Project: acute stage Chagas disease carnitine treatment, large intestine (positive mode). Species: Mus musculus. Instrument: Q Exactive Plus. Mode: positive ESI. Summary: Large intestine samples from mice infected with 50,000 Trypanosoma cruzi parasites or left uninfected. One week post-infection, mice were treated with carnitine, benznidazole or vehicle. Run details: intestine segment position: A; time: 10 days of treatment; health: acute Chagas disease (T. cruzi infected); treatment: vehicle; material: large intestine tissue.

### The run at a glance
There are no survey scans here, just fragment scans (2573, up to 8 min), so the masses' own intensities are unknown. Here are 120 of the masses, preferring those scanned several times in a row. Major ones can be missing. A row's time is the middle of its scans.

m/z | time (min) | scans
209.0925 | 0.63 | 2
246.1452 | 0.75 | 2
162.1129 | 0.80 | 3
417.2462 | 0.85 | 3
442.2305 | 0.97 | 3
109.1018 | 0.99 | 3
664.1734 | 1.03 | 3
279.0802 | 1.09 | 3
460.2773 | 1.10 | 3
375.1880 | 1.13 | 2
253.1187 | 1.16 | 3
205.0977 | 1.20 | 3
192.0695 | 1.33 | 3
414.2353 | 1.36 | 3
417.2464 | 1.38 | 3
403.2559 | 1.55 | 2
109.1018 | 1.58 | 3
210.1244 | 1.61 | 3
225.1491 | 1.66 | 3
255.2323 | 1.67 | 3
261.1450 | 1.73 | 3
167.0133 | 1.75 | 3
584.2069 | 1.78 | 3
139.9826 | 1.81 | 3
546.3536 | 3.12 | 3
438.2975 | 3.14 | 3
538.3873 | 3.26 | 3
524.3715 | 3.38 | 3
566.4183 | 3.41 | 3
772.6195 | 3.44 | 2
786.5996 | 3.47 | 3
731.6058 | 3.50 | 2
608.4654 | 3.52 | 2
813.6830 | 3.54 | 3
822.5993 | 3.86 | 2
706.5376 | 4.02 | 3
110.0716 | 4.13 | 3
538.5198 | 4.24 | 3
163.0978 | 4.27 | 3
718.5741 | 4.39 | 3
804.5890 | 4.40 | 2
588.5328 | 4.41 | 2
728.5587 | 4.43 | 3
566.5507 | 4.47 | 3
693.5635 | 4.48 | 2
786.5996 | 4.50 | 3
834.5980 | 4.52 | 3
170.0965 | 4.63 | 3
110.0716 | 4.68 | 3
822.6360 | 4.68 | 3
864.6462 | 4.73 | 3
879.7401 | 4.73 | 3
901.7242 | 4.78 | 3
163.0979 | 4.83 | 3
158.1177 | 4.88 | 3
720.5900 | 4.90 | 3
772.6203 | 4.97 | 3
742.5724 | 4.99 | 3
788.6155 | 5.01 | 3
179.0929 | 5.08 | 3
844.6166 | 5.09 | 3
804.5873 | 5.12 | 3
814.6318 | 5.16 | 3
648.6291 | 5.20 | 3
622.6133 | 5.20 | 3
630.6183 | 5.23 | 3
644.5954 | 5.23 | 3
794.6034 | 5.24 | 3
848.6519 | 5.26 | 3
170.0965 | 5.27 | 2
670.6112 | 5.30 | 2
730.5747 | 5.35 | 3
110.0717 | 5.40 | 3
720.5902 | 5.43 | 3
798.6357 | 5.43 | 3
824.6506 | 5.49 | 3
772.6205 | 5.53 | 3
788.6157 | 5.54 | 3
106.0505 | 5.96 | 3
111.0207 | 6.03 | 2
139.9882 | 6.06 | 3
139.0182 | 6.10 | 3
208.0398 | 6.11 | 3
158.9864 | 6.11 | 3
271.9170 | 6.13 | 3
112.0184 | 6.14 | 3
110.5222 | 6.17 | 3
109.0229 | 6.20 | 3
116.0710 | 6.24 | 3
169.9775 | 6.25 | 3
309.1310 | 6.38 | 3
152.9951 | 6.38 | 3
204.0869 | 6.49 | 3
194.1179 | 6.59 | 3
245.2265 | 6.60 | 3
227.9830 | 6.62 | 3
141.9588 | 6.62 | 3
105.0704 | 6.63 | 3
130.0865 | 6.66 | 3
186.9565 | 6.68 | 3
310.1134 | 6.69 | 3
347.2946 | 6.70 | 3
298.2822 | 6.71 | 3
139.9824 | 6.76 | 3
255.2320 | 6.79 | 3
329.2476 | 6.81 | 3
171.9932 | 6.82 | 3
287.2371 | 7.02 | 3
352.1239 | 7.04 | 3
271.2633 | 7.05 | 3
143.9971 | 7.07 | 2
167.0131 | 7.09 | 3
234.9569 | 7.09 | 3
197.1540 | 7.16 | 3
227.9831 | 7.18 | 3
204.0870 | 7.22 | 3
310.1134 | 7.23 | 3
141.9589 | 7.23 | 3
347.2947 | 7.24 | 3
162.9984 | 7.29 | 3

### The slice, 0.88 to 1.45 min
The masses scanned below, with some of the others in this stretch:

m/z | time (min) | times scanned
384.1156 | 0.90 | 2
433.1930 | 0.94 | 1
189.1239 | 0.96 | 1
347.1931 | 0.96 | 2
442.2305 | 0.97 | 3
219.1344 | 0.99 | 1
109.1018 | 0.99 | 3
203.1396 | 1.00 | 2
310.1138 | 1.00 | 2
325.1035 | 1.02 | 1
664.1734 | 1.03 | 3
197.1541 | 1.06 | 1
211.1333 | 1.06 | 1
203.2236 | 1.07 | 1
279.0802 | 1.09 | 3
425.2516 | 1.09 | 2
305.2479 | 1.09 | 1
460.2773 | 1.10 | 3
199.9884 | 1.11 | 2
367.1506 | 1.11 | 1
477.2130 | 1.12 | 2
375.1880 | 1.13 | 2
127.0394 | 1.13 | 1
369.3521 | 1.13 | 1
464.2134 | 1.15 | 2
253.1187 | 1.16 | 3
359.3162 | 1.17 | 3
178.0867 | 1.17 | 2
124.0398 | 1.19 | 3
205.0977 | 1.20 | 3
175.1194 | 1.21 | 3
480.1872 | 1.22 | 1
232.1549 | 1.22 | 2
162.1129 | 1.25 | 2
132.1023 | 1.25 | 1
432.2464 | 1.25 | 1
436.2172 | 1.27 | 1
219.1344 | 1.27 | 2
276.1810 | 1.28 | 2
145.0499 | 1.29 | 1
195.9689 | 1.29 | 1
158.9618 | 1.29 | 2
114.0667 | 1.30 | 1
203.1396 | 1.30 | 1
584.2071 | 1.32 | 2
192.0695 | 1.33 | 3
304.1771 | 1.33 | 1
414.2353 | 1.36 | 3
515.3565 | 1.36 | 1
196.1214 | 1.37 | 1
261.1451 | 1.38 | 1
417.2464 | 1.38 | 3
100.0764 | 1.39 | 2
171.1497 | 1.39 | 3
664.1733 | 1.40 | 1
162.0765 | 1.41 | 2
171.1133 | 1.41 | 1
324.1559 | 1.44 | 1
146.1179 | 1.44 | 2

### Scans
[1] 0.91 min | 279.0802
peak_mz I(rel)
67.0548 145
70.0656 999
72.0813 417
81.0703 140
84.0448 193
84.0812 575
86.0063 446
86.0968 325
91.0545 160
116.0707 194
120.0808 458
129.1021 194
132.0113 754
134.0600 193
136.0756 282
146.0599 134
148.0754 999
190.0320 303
[M+H]+ of C13H14N2O3S; best candidate, uncertain: O=C(O)C1CSC(Cc2c[nH]c3ccc(O)cc23)N1. A better scan would help confirm this. Confidence 0.64.
Fragment ions:
  m/z 190.0320 C10H8NOS+ loss of C3H7NO2
  m/z 148.0754 C9H10NO+ loss of C4H5NO2S
  m/z 146.0599 C9H8NO+ loss of C4H7NO2S
  m/z 136.0756 C8H10NO+ loss of C5H5NO2S
  m/z 134.0600 C8H8NO+ loss of C5H7NO2S
  m/z 132.0113 C4H6NO2S+ loss of C9H9NO
  m/z 120.0808 C8H10N+ loss of C5H5NO3S
  m/z 116.0707 C5H10NO2+ loss of C8H5NOS
  m/z 91.0545 C7H7+ loss of C6H8N2O3S
  m/z 86.0063 C3H4NS+ loss of C10H11NO3
  m/z 84.0812 C5H10N+ loss of C8H5NO3S
  m/z 84.0448 C4H6NO+ loss of C9H9NO2S
  m/z 81.0703 C6H9+ loss of C7H6N2O3S
  m/z 72.0813 C4H10N+
  m/z 70.0656 C4H8N+
  m/z 67.0548 C5H7+
Structure candidates for C13H14N2O3S [M+H]+, most likely first:
  O=C(O)C1CSC(Cc2c[nH]c3ccc(O)cc23)N1: 64%
  not listed: 36%

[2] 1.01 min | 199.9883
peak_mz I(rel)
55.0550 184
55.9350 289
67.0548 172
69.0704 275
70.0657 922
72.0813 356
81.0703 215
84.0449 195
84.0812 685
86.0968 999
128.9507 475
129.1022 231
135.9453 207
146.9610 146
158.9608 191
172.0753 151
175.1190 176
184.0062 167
Reads as inorganic or metal-containing ion. A better scan would help confirm this. Confidence 0.78.

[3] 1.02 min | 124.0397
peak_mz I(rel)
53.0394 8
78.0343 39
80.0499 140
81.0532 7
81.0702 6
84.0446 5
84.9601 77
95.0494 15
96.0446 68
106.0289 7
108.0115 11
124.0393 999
[M+H]+ of C6H5NO2; probably nicotinic acid, O=C(O)c1cccnc1 or a near isomer. Confidence 0.71.
Fragment ions:
  m/z 124.0393 C6H6NO2+ precursor
  m/z 106.0289 C6H4NO+ loss of H2O
  m/z 96.0446 C5H6NO+ loss of CO
  m/z 80.0499 C5H6N+ loss of CO2
  m/z 78.0343 C5H4N+ loss of CH2O2
  m/z 53.0394 C4H5+ loss of C2HNO2
Structure candidates for C6H5NO2 [M+H]+, most likely first:
  nicotinic acid, O=C(O)c1cccnc1: 46%
  not listed: 54%

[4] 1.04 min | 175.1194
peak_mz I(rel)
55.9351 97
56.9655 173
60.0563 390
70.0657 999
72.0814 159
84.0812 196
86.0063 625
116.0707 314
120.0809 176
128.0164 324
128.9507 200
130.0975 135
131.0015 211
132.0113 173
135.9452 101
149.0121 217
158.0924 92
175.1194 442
[M+H]+ of C6H14N4O2, probably Arginine, NC(N)=NCCCC(N)C(=O)O.

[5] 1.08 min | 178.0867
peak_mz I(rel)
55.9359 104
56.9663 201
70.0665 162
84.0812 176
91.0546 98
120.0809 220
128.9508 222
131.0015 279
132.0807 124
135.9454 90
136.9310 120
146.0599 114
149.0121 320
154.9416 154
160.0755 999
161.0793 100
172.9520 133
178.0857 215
[M+H]+ of C10H11NO2, probably 5-Hydroxytryptophol, OCCc1c[nH]c2ccc(O)cc12.

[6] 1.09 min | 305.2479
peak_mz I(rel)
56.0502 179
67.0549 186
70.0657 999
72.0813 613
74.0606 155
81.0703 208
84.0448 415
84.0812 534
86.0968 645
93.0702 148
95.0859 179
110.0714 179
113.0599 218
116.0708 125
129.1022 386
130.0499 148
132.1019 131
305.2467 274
By mass alone: 95.0859 C7H11+, 93.0702 C7H9+, 86.0968 C5H12N+, 84.0812 C5H10N+, 84.0448 C4H6NO+, 81.0703 C6H9+, 74.0606 C3H8NO+, 72.0813 C4H10N+, 70.0657 C4H8N+, 67.0549 C5H7+, 56.0502 C3H6N+. Often a marker: 86.0968 (leucine or isoleucine immonium), 84.0812 (lysine or pipecolate immonium), 84.0448 (glutamate or glutamine fragment); isomers are possible. Formula: undetermined. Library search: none.

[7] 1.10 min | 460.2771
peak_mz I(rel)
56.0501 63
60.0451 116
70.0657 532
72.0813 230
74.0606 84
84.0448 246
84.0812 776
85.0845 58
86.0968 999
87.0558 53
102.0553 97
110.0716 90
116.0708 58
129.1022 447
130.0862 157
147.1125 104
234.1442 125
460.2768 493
By mass alone: 147.1125 C6H15N2O2+, 116.0708 C5H10NO2+, 102.0553 C4H8NO2+, 87.0558 C3H7N2O+, 86.0968 C5H12N+, 84.0812 C5H10N+, 84.0448 C4H6NO+, 74.0606 C3H8NO+, 72.0813 C4H10N+, 70.0657 C4H8N+, 60.0451 C2H6NO+, 56.0501 C3H6N+. Often a marker: 86.0968 (leucine or isoleucine immonium), 84.0812 (lysine or pipecolate immonium), 84.0448 (glutamate or glutamine fragment); isomers are possible. Candidate ion formulas, none certain: C20H38N5O7+, score 0.29. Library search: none.

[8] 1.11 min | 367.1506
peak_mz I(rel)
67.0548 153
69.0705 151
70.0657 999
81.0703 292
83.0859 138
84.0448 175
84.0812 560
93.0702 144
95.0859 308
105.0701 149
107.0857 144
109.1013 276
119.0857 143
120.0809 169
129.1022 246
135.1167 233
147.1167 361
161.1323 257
By mass alone: 161.1323 C12H17+, 147.1167 C11H15+, 135.1167 C10H15+, 120.0809 C8H10N+, 119.0857 C9H11+, 109.1013 C8H13+, 107.0857 C8H11+, 105.0701 C8H9+, 95.0859 C7H11+, 93.0702 C7H9+, 84.0812 C5H10N+, 84.0448 C4H6NO+, 83.0859 C6H11+, 81.0703 C6H9+, 70.0657 C4H8N+, 69.0705 C5H9+, 67.0548 C5H7+. Often a marker: 120.0809 (phenylalanine immonium), 84.0812 (lysine or pipecolate immonium), 84.0448 (glutamate or glutamine fragment); isomers are possible. Candidate ion formulas, none certain: C17H23N2O7+, score 0.27. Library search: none. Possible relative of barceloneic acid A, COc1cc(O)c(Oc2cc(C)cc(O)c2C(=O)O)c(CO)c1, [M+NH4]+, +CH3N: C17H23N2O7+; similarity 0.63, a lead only.

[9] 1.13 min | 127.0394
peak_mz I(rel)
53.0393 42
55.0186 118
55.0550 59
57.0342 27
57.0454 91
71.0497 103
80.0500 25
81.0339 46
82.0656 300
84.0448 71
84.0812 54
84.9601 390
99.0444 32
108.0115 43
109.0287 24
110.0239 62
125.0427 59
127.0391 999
Losses from the precursor: CH2O2 to 81.0339, C2H2O3 to 53.0393. By mass alone: 99.0444 C5H7O2+, 81.0339 C5H5O+, 71.0497 C4H7O+, 57.0454 C2H5N2+, 57.0342 C3H5O+, 55.0550 C4H7+, 55.0186 C3H3O+, 53.0393 C4H5+. Formula: undetermined. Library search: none.

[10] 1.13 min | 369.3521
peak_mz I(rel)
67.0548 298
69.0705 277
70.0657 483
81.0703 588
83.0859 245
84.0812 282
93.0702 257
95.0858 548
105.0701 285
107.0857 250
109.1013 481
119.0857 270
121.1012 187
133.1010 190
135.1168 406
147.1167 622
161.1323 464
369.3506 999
By mass alone: 161.1323 C12H17+, 147.1167 C11H15+, 135.1168 C10H15+, 133.1010 C10H13+, 121.1012 C9H13+, 119.0857 C9H11+, 109.1013 C8H13+, 107.0857 C8H11+, 105.0701 C8H9+, 95.0858 C7H11+, 93.0702 C7H9+, 84.0812 C5H10N+, 83.0859 C6H11+, 81.0703 C6H9+, 70.0657 C4H8N+, 69.0705 C5H9+, 67.0548 C5H7+. Often a marker: 84.0812 (lysine or pipecolate immonium), 70.0657 (proline immonium); isomers are possible. Formula: undetermined. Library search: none.

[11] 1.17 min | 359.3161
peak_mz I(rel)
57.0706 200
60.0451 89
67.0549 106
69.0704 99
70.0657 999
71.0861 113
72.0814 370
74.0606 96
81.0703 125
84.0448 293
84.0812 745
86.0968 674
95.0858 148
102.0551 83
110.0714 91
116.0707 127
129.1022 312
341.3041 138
By mass alone: 116.0707 C5H10NO2+, 110.0714 C5H8N3+, 102.0551 C4H8NO2+, 95.0858 C7H11+, 86.0968 C5H12N+, 84.0812 C5H10N+, 84.0448 C4H6NO+, 81.0703 C6H9+, 74.0606 C3H8NO+, 72.0814 C4H10N+, 71.0861 C5H11+, 70.0657 C4H8N+, 69.0704 C5H9+, 67.0549 C5H7+, 60.0451 C2H6NO+, 57.0706 C4H9+. Often a marker: 86.0968 (leucine or isoleucine immonium), 84.0812 (lysine or pipecolate immonium), 84.0448 (glutamate or glutamine fragment); isomers are possible. Formula: undetermined. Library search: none.

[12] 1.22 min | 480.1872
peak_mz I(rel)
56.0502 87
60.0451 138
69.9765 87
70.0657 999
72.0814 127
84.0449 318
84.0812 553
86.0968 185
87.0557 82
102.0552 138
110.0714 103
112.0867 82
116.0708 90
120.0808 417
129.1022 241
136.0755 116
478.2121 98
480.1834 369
By mass alone: 120.0808 C8H10N+, 116.0708 C5H10NO2+, 112.0867 C5H10N3+, 110.0714 C5H8N3+, 102.0552 C4H8NO2+, 87.0557 C3H7N2O+, 86.0968 C5H12N+, 84.0812 C5H10N+, 84.0449 C4H6NO+, 72.0814 C4H10N+, 70.0657 C4H8N+, 60.0451 C2H6NO+, 56.0502 C3H6N+. Often a marker: 120.0808 (phenylalanine immonium), 86.0968 (leucine or isoleucine immonium), 84.0812 (lysine or pipecolate immonium); isomers are possible. Formula: undetermined. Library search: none.

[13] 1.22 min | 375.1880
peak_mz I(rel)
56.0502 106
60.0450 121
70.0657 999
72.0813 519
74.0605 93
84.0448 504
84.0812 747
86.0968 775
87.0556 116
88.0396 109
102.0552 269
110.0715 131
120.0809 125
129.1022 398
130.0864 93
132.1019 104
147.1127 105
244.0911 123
Ion C15H27N4O7+, likely [M+H]+ of C15H26N4O7; structure open. Confidence 0.80.
Fragment ions:
  m/z 147.1127 C6H15N2O2+
  m/z 132.1019 C6H14NO2+
  m/z 130.0864 C6H12NO2+
  m/z 129.1022 C6H13N2O+
  m/z 120.0809 C8H10N+
  m/z 110.0715 C5H8N3+
  m/z 102.0552 C4H8NO2+
  m/z 88.0396 C3H6NO2+
  m/z 87.0556 C3H7N2O+
  m/z 86.0968 C5H12N+
  m/z 84.0812 C5H10N+
  m/z 84.0448 C4H6NO+
  m/z 74.0605 C3H8NO+
  m/z 72.0813 C4H10N+
  m/z 70.0657 C4H8N+
  m/z 60.0450 C2H6NO+
  m/z 56.0502 C3H6N+
Structure candidates for C15H26N4O7 [M+H]+, most likely first:
  Gln-Asp-Ile, CCC(C)C(NC(=O)C(CC(=O)O)NC(=O)C(N)CCC(N)=O)C(=O)O: 7%
  Asn-Glu-Ile, CCC(C)C(NC(=O)C(CCC(=O)O)NC(=O)C(N)CC(N)=O)C(=O)O: 3%
  not listed: 90%

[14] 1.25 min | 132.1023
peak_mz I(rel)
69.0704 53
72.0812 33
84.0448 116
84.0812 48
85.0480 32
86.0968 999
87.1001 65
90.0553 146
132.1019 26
[M+H]+ of C6H13NO2; a weak lead is Leucine, CC(C)CC(N)C(=O)O or something close to it. Confidence 0.65.
Fragment ions:
  m/z 132.1019 C6H14NO2+ precursor
  m/z 90.0553 C3H8NO2+ loss of C3H6
  m/z 86.0968 C5H12N+ loss of CH2O2
  m/z 84.0812 C5H10N+ loss of CH4O2
  m/z 84.0448 C4H6NO+
  m/z 69.0704 C5H9+ loss of CH5NO2

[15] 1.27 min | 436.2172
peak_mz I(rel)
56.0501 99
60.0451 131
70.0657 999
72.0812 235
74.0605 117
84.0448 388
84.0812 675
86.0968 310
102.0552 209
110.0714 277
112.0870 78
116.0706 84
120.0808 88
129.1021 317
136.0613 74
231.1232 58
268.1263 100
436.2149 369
Ion C18H31N5NaO6+, likely [M+Na]+ of C18H31N5O6; structure open. This ion alone may not settle the call. Confidence 0.83.
Fragment ions:
  m/z 436.2149 C18H31N5NaO6+ precursor
  m/z 129.1021 C6H13N2O+
  m/z 120.0808 C8H10N+
  m/z 116.0706 C5H10NO2+
  m/z 112.0870 C5H10N3+
  m/z 110.0714 C5H8N3+
  m/z 102.0552 C4H8NO2+
  m/z 86.0968 C5H12N+
  m/z 84.0812 C5H10N+
  m/z 84.0448 C4H6NO+
  m/z 74.0605 C3H8NO+
  m/z 72.0812 C4H10N+
  m/z 70.0657 C4H8N+
  m/z 60.0451 C2H6NO+
  m/z 56.0501 C3H6N+

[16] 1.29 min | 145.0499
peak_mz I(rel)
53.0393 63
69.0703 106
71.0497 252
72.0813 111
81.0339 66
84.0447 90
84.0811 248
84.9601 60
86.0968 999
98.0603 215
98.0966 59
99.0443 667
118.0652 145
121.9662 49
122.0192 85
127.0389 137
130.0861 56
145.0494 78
Losses from the precursor: H2O to 127.0389, CH2O2 to 99.0443, C2H2O3 to 71.0497. By mass alone: 84.0447 C4H6NO+, 81.0339 C5H5O+, 71.0497 C4H7O+, 69.0703 C5H9+, 53.0393 C4H5+. Formula: undetermined. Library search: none.

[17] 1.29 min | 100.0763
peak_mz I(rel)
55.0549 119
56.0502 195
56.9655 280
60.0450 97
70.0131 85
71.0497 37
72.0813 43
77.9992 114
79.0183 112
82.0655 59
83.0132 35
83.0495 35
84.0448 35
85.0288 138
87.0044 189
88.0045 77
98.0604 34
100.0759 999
Ion C5H10NO+, likely [M+H]+ of C5H9NO; structure open.

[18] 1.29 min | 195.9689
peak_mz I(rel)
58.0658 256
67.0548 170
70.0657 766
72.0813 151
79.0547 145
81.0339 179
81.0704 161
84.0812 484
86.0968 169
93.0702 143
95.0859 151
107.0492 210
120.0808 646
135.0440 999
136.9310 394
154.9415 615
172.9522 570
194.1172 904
Formula: undetermined. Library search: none.

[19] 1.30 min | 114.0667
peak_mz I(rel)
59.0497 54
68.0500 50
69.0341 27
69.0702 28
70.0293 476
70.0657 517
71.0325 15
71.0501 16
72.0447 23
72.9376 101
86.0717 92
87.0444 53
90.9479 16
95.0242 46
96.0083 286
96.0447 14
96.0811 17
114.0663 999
Best ion formula, uncertain: C4H8N3O+.

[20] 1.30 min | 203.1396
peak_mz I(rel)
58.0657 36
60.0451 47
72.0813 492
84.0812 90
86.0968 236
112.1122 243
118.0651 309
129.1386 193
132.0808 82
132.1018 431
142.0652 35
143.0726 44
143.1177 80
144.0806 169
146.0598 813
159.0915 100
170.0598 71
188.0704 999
Best ion formula, uncertain: C9H19N2O3+. Much of the strong signal is not assigned to this ion.

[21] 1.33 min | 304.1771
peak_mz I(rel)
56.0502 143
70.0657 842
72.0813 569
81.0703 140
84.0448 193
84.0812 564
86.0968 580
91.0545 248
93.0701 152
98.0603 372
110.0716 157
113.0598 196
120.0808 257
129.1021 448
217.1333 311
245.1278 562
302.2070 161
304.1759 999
Best ion formula, uncertain: C14H26NO6+. A better scan would help confirm this. Confidence 0.80.
Fragment ions:
  m/z 304.1759 C14H26NO6+ precursor
  m/z 113.0598 C6H9O2+ loss of C8H17NO4
  m/z 93.0701 C7H9+
  m/z 91.0545 C7H7+
  m/z 81.0703 C6H9+

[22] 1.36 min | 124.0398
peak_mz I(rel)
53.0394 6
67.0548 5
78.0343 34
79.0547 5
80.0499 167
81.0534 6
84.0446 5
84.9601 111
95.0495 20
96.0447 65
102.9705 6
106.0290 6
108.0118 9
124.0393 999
[M+H]+ of C6H5NO2; probably nicotinic acid, O=C(O)c1cccnc1 or a near isomer. Confidence 0.72.
Fragment ions:
  m/z 124.0393 C6H6NO2+ precursor
  m/z 96.0447 C5H6NO+ loss of CO
  m/z 80.0499 C5H6N+ loss of CO2
  m/z 78.0343 C5H4N+ loss of CH2O2
Structure candidates for C6H5NO2 [M+H]+, most likely first:
  nicotinic acid, O=C(O)c1cccnc1: 46%
  not listed: 54%

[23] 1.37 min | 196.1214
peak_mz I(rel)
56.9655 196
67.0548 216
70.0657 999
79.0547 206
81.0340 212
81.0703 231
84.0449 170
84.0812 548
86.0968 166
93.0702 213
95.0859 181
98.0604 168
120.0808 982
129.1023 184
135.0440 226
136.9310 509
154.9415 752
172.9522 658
By mass alone: 120.0808 C8H10N+, 86.0968 C5H12N+. Often a marker: 120.0808 (phenylalanine immonium), 86.0968 (leucine or isoleucine immonium); isomers are possible. Formula: undetermined. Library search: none.

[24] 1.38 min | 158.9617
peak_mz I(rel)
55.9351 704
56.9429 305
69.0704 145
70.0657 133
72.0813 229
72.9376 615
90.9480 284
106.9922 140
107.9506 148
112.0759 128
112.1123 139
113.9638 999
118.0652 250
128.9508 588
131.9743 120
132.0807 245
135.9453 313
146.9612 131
Reads as salt cluster ion. Confidence 0.80.

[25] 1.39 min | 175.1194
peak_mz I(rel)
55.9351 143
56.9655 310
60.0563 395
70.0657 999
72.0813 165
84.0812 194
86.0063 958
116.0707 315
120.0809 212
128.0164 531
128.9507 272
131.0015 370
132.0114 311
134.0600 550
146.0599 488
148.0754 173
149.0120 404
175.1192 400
[M+H]+ of C6H14N4O2; best candidate, uncertain: Arginine, NC(N)=NCCCC(N)C(=O)O. Much of the strong signal is not assigned to this ion.

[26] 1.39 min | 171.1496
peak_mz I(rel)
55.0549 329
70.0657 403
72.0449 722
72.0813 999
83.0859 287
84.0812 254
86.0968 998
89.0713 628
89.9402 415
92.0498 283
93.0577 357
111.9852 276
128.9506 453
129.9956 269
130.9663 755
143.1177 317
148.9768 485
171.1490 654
Ion C9H19N2O+, likely [M+H]+ of C9H18N2O; structure open. A better scan would help confirm this. Confidence 0.70.
Fragment ions:
  m/z 171.1490 C9H19N2O+ precursor
  m/z 143.1177 C7H15N2O+ loss of C2H4
  m/z 93.0577 C6H7N+•
  m/z 92.0498 C6H6N+
  m/z 89.0713 C3H9N2O+ loss of C6H10
  m/z 86.0968 C5H12N+ loss of C4H7NO
  m/z 84.0812 C5H10N+ loss of C4H9NO
  m/z 83.0859 C6H11+ loss of C3H8N2O
  m/z 72.0813 C4H10N+ loss of C5H9NO
  m/z 72.0449 C3H6NO+ loss of C6H13N
  m/z 70.0657 C4H8N+ loss of C5H11NO
  m/z 55.0549 C4H7+ loss of C5H12N2O

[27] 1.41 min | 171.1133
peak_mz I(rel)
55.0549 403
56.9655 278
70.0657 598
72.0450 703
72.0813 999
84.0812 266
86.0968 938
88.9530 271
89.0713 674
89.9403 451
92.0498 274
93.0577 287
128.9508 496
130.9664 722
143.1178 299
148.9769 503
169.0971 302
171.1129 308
Best ion formula, uncertain: C8H15N2O2+. Confidence 0.68.
Fragment ions:
  m/z 171.1129 C8H15N2O2+ precursor
  m/z 143.1178 C7H15N2O+ loss of CO
  m/z 93.0577 C6H7N+•
  m/z 92.0498 C6H6N+
  m/z 89.0713 C3H9N2O+ loss of C5H6O
  m/z 86.0968 C5H12N+ loss of C3H3NO2
  m/z 84.0812 C5H10N+ loss of C3H5NO2
  m/z 72.0813 C4H10N+ loss of C4H5NO2
  m/z 72.0450 C3H6NO+ loss of C5H9NO
  m/z 70.0657 C4H8N+ loss of C4H7NO2
  m/z 55.0549 C4H7+ loss of C4H8N2O2
Structure candidates for C8H14N2O2 [M+H]+, most likely first:
  2-methyl-5-propan-2-yl-2,5-dihydropyrazine-3,6-diol, CC1N=C(O)C(C(C)C)N=C1O: 12%
  not listed: 88%

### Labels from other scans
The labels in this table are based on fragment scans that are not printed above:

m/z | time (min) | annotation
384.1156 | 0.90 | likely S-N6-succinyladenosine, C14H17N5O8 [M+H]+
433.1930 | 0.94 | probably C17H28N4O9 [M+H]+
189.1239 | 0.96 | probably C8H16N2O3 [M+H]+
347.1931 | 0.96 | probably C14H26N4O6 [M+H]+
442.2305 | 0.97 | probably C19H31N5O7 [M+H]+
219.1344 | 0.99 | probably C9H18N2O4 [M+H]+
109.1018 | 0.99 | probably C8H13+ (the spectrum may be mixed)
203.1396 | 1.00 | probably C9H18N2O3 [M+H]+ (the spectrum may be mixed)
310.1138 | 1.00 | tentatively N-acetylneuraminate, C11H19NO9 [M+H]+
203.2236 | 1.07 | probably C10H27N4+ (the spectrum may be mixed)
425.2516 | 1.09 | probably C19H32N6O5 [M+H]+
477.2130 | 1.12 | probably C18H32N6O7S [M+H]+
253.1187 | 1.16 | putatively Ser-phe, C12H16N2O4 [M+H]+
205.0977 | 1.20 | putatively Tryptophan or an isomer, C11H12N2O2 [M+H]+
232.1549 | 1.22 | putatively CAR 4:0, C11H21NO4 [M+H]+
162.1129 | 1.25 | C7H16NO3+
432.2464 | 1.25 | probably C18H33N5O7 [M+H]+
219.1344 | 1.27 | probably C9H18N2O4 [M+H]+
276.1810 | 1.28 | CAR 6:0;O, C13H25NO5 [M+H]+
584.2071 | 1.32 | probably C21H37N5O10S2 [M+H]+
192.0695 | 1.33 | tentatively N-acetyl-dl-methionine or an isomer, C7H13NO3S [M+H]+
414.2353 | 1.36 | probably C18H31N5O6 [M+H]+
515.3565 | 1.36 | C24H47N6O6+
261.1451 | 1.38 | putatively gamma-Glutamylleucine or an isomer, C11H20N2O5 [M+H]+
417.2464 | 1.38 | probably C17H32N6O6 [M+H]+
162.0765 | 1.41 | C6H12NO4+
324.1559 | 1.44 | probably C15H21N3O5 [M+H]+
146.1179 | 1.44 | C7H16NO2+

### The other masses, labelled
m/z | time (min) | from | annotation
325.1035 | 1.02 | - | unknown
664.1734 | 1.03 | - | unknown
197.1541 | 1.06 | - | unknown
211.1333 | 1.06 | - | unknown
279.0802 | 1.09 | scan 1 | tentatively O=C(O)C1CSC(Cc2c[nH]c3ccc(O)cc23)N1, C13H14N2O3S [M+H]+
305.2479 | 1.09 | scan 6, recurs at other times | unknown (perhaps background, or a peak's tail)
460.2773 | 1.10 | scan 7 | unknown
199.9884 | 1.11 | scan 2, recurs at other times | probably an inorganic or metal-containing ion (perhaps background, or a peak's tail)
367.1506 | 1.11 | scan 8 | unknown
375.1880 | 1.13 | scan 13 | probably C15H26N4O7 [M+H]+
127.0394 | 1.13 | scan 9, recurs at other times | unknown (perhaps background, or a peak's tail)
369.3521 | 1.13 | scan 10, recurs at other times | unknown (perhaps background, or a peak's tail)
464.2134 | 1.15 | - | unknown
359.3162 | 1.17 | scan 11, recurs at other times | unknown (perhaps background, or a peak's tail)
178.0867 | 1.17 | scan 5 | likely 5-Hydroxytryptophol, C10H11NO2 [M+H]+
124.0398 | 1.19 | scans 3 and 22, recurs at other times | likely nicotinic acid or an isomer, C6H5NO2 [M+H]+ (perhaps background, or a peak's tail)
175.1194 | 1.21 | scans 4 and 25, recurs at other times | likely Arginine, C6H14N4O2 [M+H]+ (perhaps background, or a peak's tail)
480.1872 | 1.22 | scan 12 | unknown
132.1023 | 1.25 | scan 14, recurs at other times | tentatively Leucine or an isomer, C6H13NO2 [M+H]+ (perhaps background, or a peak's tail)
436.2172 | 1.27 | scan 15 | probably C18H31N5O6 [M+Na]+
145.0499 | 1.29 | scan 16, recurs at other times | unknown (perhaps background, or a peak's tail)
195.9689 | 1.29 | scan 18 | unknown
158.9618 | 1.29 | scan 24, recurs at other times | probably a salt cluster ion (perhaps background, or a peak's tail)
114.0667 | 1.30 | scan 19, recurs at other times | tentatively C4H8N3O+ (perhaps background, or a peak's tail)
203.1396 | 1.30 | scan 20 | tentatively C9H19N2O3+ (the spectrum may be mixed)
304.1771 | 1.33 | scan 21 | tentatively C14H26NO6+
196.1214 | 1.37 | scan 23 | unknown
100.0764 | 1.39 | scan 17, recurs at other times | probably C5H9NO [M+H]+ (perhaps background, or a peak's tail)
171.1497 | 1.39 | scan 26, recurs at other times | probably C9H18N2O [M+H]+ (perhaps background, or a peak's tail)
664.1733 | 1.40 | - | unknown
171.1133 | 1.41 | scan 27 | tentatively C8H15N2O2+